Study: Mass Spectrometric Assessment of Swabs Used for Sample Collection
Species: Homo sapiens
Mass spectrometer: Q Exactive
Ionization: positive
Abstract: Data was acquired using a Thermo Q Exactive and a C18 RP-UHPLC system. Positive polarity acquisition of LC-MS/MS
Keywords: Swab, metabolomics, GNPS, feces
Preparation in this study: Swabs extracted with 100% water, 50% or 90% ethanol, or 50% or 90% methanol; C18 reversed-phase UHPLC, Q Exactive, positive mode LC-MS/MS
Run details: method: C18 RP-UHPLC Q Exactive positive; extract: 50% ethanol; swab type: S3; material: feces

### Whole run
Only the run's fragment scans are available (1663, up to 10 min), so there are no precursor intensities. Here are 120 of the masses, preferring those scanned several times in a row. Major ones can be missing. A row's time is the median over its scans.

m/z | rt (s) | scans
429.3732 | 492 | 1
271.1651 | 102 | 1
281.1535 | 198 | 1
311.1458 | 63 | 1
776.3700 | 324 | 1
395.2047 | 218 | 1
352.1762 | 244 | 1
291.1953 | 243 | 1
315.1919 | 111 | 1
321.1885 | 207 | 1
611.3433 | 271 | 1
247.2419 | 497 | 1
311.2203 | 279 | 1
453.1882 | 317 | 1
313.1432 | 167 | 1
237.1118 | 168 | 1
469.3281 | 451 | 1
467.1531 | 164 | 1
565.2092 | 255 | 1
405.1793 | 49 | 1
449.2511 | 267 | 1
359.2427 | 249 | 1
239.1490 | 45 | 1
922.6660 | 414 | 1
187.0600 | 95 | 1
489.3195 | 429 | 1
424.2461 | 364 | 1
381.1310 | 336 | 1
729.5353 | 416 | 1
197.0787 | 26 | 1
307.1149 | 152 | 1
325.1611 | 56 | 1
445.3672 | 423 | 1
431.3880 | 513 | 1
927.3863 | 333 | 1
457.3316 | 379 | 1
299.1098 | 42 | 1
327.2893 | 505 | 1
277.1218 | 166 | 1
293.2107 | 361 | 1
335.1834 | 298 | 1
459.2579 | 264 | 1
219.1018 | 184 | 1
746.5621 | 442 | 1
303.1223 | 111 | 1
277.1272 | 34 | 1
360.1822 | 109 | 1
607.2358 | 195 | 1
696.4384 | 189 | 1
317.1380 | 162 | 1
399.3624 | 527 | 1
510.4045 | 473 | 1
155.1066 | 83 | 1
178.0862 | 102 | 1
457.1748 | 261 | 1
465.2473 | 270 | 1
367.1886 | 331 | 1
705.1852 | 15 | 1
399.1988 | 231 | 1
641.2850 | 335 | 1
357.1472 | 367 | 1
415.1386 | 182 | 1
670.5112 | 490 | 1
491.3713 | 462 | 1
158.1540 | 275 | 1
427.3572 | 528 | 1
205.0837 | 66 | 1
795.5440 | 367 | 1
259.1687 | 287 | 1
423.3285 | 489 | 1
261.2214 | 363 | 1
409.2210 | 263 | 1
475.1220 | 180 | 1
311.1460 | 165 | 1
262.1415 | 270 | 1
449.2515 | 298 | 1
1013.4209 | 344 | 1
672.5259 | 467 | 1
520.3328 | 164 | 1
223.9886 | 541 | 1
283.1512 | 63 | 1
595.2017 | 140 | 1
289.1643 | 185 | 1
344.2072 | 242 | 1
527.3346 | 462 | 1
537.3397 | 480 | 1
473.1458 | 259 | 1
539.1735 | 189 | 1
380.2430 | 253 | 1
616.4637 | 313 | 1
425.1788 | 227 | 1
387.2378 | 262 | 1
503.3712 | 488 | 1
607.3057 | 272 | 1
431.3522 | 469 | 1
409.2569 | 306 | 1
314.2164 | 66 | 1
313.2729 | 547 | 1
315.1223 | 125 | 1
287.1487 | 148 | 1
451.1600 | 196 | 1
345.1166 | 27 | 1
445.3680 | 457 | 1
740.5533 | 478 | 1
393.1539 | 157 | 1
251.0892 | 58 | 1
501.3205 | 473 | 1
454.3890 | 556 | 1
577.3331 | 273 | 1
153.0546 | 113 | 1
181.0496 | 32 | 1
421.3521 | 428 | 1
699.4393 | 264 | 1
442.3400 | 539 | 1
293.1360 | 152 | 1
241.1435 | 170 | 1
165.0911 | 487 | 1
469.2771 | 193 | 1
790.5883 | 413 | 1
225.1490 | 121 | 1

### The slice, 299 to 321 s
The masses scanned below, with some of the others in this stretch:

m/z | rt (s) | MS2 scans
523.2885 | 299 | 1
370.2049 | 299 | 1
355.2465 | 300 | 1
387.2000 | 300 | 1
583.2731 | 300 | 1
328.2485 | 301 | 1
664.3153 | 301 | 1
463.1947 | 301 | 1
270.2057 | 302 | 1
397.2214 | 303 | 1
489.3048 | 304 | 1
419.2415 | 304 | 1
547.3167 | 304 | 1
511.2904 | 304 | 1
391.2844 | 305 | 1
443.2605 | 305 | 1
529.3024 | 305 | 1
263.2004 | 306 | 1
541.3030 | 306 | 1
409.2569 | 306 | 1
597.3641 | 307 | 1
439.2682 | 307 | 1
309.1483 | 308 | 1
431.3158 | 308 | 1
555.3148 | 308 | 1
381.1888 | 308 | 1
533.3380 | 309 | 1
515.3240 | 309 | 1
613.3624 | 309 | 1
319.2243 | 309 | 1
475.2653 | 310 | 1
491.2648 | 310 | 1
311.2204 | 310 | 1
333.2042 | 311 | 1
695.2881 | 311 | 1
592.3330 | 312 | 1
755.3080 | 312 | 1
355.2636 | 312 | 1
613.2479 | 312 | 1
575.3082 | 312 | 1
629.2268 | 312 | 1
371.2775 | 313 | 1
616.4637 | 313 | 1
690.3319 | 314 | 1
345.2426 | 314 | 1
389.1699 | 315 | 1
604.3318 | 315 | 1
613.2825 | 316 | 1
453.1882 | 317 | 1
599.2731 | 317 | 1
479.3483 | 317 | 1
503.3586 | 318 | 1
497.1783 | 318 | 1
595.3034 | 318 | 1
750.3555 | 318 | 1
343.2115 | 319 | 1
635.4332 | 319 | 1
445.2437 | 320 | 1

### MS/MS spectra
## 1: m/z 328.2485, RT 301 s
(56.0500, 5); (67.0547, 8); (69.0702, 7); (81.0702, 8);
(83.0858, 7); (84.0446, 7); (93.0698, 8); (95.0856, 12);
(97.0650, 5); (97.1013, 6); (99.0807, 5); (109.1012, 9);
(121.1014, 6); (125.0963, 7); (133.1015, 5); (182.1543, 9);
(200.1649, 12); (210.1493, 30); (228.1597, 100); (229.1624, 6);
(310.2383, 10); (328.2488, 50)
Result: Composition C18H34NO4+; not identified further. Estimated probability 0.99.

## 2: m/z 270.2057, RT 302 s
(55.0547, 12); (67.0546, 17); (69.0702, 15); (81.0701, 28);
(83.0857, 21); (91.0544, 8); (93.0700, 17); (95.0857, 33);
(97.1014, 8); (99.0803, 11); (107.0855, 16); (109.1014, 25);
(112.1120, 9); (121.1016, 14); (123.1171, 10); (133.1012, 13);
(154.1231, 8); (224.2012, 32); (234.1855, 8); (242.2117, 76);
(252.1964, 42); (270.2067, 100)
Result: Composition C15H28NO3+; not identified further. Estimated probability 0.99.

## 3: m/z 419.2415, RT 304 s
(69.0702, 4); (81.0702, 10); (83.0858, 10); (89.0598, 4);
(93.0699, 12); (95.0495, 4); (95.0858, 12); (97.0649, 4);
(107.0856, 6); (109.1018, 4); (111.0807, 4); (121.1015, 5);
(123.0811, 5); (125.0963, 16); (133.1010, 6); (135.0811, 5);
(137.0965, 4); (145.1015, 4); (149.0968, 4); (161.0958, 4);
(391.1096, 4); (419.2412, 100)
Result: Ion C22H36NaO6+; neutral C22H36O6, RDBE 5; structure open.

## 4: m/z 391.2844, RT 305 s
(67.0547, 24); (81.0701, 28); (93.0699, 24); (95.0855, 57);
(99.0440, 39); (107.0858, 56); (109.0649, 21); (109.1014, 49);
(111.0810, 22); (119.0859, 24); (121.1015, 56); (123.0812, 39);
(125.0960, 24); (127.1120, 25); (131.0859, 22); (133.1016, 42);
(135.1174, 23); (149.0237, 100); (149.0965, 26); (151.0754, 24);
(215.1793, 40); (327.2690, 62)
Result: Composition C24H39O4+; not identified further. Estimated probability 0.96.

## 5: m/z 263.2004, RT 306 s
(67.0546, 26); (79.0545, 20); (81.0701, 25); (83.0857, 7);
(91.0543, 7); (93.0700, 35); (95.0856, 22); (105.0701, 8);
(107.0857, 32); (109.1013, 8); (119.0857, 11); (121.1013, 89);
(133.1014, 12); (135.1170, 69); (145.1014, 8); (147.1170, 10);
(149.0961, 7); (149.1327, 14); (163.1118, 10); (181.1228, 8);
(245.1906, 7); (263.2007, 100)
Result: Composition C17H27O2+; not identified further. Estimated probability 1.00. Likely class: Fatty Acyls.

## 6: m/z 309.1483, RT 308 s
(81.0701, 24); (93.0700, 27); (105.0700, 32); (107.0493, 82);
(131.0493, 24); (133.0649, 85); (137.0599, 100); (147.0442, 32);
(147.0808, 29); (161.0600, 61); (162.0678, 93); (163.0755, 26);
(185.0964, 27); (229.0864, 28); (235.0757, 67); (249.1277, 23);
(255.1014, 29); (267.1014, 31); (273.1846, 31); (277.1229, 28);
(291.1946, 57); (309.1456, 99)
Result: Mass differences fit CH4O to 277.1229, C3H6 to 267.1014, C2H4O2 to 249.1277. Fragments with one fitting formula: 107.0493 C7H7O+, 105.0700 C8H9+, 93.0700 C7H9+, 81.0701 C6H9+. Tentative formulas, best first: C20H21O3+, score 0.78. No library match.

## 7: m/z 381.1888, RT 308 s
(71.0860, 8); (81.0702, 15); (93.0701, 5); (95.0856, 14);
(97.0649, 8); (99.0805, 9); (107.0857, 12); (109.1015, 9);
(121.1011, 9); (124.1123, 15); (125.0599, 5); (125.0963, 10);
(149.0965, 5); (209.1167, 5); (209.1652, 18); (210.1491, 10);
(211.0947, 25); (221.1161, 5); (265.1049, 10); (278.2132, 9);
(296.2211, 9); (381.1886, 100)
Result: Fragments with one fitting formula: 125.0963 C8H13O+, 124.1123 C8H14N+, 107.0857 C8H11+, 95.0856 C7H11+, 81.0702 C6H9+. No formula scored well. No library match.

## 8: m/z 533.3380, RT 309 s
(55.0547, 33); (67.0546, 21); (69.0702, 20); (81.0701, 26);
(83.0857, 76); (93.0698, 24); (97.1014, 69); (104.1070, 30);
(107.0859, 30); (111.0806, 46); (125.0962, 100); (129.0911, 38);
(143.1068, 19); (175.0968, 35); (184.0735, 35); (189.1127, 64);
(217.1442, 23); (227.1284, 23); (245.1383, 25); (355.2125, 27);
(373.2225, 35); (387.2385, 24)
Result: Fragments with one fitting formula: 129.0911 C7H13O2+, 125.0962 C8H13O+, 111.0806 C7H11O+, 97.1014 C7H13+, 83.0857 C6H11+. No formula scored well. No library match.

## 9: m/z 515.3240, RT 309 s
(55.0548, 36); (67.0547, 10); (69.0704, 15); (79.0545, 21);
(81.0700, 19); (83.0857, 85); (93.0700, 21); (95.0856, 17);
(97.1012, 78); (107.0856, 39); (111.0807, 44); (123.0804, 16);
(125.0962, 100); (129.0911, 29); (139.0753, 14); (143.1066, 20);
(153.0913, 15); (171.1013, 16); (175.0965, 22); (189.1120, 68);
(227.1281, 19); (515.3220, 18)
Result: Ion formula probably C27H47O9+. This ion alone may not settle the call. Estimated probability 0.51.

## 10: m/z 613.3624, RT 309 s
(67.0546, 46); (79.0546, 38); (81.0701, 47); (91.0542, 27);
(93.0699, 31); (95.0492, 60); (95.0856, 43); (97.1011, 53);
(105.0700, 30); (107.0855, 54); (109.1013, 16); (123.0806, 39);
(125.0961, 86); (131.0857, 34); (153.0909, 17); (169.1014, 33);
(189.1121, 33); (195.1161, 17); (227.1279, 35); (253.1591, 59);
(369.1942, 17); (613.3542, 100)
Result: Fragments with one fitting formula: 107.0855 C8H11+, 97.1011 C7H13+, 95.0492 C6H7O+, 81.0701 C6H9+, 67.0546 C5H7+. Tentative formulas, best first: C30H53N4O7S+, score 0.16; C38H49N2O5+, score 0.12. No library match.

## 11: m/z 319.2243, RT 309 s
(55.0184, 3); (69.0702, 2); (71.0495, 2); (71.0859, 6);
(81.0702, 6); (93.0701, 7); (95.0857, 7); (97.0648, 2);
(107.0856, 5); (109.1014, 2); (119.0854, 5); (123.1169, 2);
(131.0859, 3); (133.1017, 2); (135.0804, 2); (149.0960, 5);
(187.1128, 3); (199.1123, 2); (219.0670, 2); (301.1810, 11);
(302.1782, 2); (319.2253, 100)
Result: Composition C18H32NaO3+; not identified further. This ion alone may not settle the call. Estimated probability 0.97.

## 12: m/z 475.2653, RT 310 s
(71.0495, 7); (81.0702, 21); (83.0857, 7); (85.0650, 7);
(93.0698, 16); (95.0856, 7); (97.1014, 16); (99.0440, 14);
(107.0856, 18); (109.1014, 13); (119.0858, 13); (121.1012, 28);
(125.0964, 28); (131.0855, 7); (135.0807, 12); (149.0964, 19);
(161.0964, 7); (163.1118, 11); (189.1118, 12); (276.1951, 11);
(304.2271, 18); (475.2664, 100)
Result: Fragments with one fitting formula: 149.0964 C10H13O+, 125.0964 C8H13O+, 121.1012 C9H13+, 107.0856 C8H11+, 81.0702 C6H9+. Tentative formulas, best first: C22H39N2O9+, score 0.59. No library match.

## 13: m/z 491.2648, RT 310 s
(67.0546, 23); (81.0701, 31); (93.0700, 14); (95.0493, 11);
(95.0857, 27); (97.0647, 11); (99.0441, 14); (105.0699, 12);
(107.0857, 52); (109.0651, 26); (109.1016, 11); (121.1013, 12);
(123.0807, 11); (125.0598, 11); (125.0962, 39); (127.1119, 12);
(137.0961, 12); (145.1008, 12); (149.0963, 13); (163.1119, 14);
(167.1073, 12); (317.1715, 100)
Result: Fragments with one fitting formula: 125.0962 C8H13O+, 109.0651 C7H9O+, 107.0857 C8H11+, 95.0857 C7H11+, 81.0701 C6H9+. No formula scored well. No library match.

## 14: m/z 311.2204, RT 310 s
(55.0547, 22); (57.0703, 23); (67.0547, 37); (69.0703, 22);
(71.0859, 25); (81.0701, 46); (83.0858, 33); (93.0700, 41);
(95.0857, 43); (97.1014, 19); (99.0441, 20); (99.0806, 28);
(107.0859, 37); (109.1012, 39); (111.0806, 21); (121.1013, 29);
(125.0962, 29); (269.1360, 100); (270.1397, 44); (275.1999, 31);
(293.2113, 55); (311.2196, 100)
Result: Mass differences fit H2O to 293.2113, 2 H2O to 275.1999. Fragments with one fitting formula: 109.1012 C8H13+, 107.0859 C8H11+, 95.0857 C7H11+, 93.0700 C7H9+, 81.0701 C6H9+. No formula scored well. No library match.

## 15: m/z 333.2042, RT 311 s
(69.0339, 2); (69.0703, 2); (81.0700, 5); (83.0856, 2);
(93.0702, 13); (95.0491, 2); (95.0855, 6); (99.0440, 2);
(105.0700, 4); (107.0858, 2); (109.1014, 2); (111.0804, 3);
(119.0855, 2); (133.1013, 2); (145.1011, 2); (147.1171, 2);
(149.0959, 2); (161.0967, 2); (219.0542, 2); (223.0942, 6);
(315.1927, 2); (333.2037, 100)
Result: Ion formula probably C18H30NaO4+. Estimated probability 0.77.

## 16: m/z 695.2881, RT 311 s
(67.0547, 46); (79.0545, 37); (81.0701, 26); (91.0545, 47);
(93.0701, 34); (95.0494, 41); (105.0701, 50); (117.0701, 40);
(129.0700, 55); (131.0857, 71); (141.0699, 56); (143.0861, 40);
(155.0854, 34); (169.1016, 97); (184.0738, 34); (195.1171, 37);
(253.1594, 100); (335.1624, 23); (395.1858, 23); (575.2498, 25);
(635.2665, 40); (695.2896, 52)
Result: Mass differences fit C2H4O2 to 635.2665. Fragments with one fitting formula: 169.1016 C13H13+, 141.0699 C11H9+, 131.0857 C10H11+, 129.0700 C10H9+, 105.0701 C8H9+. Tentative formulas, best first: C34H47O15+, score 0.18; C32H48NaO15+, score 0.10; C41H43O10+, score 0.08. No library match.

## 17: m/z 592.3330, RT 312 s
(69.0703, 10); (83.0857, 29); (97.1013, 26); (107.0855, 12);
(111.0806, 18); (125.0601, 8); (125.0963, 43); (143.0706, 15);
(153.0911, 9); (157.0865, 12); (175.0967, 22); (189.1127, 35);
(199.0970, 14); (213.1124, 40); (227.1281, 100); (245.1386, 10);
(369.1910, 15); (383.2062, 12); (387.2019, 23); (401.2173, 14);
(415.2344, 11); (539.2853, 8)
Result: Ion formula probably C28H50NO12+.

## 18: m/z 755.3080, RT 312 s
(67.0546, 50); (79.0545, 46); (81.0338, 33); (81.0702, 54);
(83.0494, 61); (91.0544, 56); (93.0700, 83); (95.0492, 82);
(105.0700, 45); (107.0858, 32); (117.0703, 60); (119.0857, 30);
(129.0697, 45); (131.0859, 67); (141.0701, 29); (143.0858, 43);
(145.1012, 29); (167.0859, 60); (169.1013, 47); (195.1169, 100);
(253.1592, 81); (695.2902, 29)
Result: Mass differences fit C2H4O2 to 695.2902. Ion formula probably C34H52NaO17+. This ion alone may not settle the call. Estimated probability 0.65.

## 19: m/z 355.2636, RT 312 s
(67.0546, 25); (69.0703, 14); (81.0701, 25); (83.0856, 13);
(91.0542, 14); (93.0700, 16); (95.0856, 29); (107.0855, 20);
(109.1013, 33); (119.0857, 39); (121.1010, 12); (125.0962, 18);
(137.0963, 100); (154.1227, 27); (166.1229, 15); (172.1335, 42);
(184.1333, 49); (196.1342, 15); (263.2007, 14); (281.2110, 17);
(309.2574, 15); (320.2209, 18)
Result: Mass differences fit CH2O2 to 309.2574. Ion formula probably C24H35O2+. Estimated probability 0.83.

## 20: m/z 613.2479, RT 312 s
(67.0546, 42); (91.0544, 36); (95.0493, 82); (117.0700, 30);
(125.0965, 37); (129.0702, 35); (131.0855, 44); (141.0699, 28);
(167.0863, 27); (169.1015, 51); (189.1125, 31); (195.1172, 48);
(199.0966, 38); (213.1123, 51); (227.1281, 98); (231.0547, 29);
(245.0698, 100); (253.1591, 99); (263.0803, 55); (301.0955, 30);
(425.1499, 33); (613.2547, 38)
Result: Fragments with one fitting formula: 169.1015 C13H13+, 131.0855 C10H11+, 125.0965 C8H13O+, 95.0493 C6H7O+, 67.0546 C5H7+. No formula scored well. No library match.

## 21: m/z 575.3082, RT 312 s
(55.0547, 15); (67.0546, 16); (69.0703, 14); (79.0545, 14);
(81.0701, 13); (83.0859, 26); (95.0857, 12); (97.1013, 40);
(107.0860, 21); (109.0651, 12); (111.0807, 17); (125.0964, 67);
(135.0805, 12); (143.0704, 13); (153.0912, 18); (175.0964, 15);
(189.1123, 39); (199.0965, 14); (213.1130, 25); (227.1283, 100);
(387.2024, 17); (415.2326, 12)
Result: Ion formula probably C28H47O12+.

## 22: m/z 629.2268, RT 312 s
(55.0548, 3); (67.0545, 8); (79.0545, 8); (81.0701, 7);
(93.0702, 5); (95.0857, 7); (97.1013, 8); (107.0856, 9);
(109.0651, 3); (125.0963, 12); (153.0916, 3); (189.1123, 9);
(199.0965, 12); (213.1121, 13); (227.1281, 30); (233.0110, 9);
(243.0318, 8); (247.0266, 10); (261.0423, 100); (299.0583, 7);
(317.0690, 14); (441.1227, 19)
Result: Fragments with one fitting formula: 125.0963 C8H13O+, 107.0856 C8H11+, 97.1013 C7H13+, 79.0545 C6H7+, 67.0545 C5H7+. Tentative formulas, best first: C29H41O13S+, score 0.21. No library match.

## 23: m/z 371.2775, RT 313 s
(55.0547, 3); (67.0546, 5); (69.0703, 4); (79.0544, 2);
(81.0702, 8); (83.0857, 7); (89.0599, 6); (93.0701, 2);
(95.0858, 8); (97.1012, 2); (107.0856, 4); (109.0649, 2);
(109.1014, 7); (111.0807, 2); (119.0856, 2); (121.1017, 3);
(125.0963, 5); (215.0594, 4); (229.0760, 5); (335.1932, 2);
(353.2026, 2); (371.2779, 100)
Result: Ion formula probably C21H39O5+. A better scan would help confirm this. Estimated probability 0.57.

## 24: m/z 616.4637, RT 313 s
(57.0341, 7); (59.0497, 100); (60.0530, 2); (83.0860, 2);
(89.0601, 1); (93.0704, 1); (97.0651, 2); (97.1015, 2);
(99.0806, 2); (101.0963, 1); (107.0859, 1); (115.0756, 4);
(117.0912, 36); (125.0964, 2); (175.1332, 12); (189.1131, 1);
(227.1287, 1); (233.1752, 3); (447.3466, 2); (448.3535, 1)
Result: [M+NH4]+ of C30H62O11, probably PPG (10), CC(O)COC(C)COC(C)COC(C)COC(C)COC(C)COC(C)COC(C)COC(C)COC(C)CO. Estimated probability 0.81. Likely class: Organooxygen compounds.
Ranked candidates for C30H62O11 [M+NH4]+: PPG (10), CC(O)COC(C)COC(C)COC(C)COC(C)COC(C)COC(C)COC(C)COC(C)COC(C)CO 0.81; CC(O)COC(C)COC(C)COC(C)COC(C)COCC(C)OCC(C)OCC(C)OCC(C)OCC(C)O 0.06; something else 0.13

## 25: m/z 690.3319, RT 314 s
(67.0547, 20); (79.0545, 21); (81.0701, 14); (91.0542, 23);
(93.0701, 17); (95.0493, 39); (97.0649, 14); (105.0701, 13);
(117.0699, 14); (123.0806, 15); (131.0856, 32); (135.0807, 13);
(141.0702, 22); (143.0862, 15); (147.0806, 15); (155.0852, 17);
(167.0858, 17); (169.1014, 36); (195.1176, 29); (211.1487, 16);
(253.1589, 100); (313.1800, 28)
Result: C32H52NO15+; most likely C32H48O15 as [M+NH4]+. No structure assigned. Estimated probability 0.81.

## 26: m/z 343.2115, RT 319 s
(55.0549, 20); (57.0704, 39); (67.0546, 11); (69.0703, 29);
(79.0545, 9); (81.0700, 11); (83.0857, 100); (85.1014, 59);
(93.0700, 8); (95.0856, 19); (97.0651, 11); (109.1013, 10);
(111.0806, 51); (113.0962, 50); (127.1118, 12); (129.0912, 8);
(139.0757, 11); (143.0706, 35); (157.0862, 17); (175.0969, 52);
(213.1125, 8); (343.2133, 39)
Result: Ion formula probably C18H31O6+. A better scan would help confirm this. Estimated probability 0.85.

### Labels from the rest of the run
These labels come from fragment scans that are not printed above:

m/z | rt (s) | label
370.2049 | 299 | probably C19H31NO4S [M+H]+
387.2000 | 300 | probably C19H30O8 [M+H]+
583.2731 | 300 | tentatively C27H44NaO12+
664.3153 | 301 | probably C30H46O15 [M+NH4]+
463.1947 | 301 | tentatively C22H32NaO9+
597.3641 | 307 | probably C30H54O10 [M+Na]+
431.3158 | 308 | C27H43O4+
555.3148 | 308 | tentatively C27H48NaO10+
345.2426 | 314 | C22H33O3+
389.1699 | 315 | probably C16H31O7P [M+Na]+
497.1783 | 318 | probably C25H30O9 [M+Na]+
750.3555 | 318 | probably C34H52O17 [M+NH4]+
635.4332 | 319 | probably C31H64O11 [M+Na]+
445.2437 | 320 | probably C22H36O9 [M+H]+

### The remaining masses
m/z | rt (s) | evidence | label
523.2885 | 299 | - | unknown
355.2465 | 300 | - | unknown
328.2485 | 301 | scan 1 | C18H34NO4+
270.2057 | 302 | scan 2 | C15H28NO3+
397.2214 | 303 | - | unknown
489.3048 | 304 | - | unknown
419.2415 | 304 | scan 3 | C22H36NaO6+
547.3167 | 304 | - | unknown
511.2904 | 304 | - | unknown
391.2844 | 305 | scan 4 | C24H39O4+
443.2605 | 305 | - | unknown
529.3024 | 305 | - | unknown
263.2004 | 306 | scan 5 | C17H27O2+
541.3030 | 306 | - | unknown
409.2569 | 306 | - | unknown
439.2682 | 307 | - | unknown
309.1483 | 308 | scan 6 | unknown
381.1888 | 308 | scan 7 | unknown
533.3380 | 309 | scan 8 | unknown
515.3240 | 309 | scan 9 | tentatively C27H47O9+
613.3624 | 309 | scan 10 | unknown
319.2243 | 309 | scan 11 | probably C18H32NaO3+
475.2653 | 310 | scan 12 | unknown
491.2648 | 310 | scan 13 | unknown
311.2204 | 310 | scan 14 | unknown
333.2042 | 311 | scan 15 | tentatively C18H30NaO4+
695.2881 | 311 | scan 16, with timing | probably [M+Na]+ of the molecule that gives 690.3319 (C32H48O15)
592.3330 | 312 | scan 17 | tentatively C28H50NO12+
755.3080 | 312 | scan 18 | tentatively C34H52NaO17+
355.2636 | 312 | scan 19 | tentatively C24H35O2+
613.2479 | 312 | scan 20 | unknown
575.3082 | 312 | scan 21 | tentatively C28H47O12+
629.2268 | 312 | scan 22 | unknown
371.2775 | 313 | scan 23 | tentatively C21H39O5+
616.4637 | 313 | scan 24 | likely PPG (10), C30H62O11 [M+NH4]+, usually a lab contaminant
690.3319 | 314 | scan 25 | probably C32H48O15 [M+NH4]+
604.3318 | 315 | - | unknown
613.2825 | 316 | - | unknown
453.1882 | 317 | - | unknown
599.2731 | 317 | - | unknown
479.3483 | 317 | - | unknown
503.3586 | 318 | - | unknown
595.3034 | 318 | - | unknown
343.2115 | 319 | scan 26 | tentatively C18H31O6+

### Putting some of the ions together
- At 314 s, 2 masses probably come from one molecule, C32H48O15: 690.3319 [M+NH4]+ and 695.2881 [M+Na]+.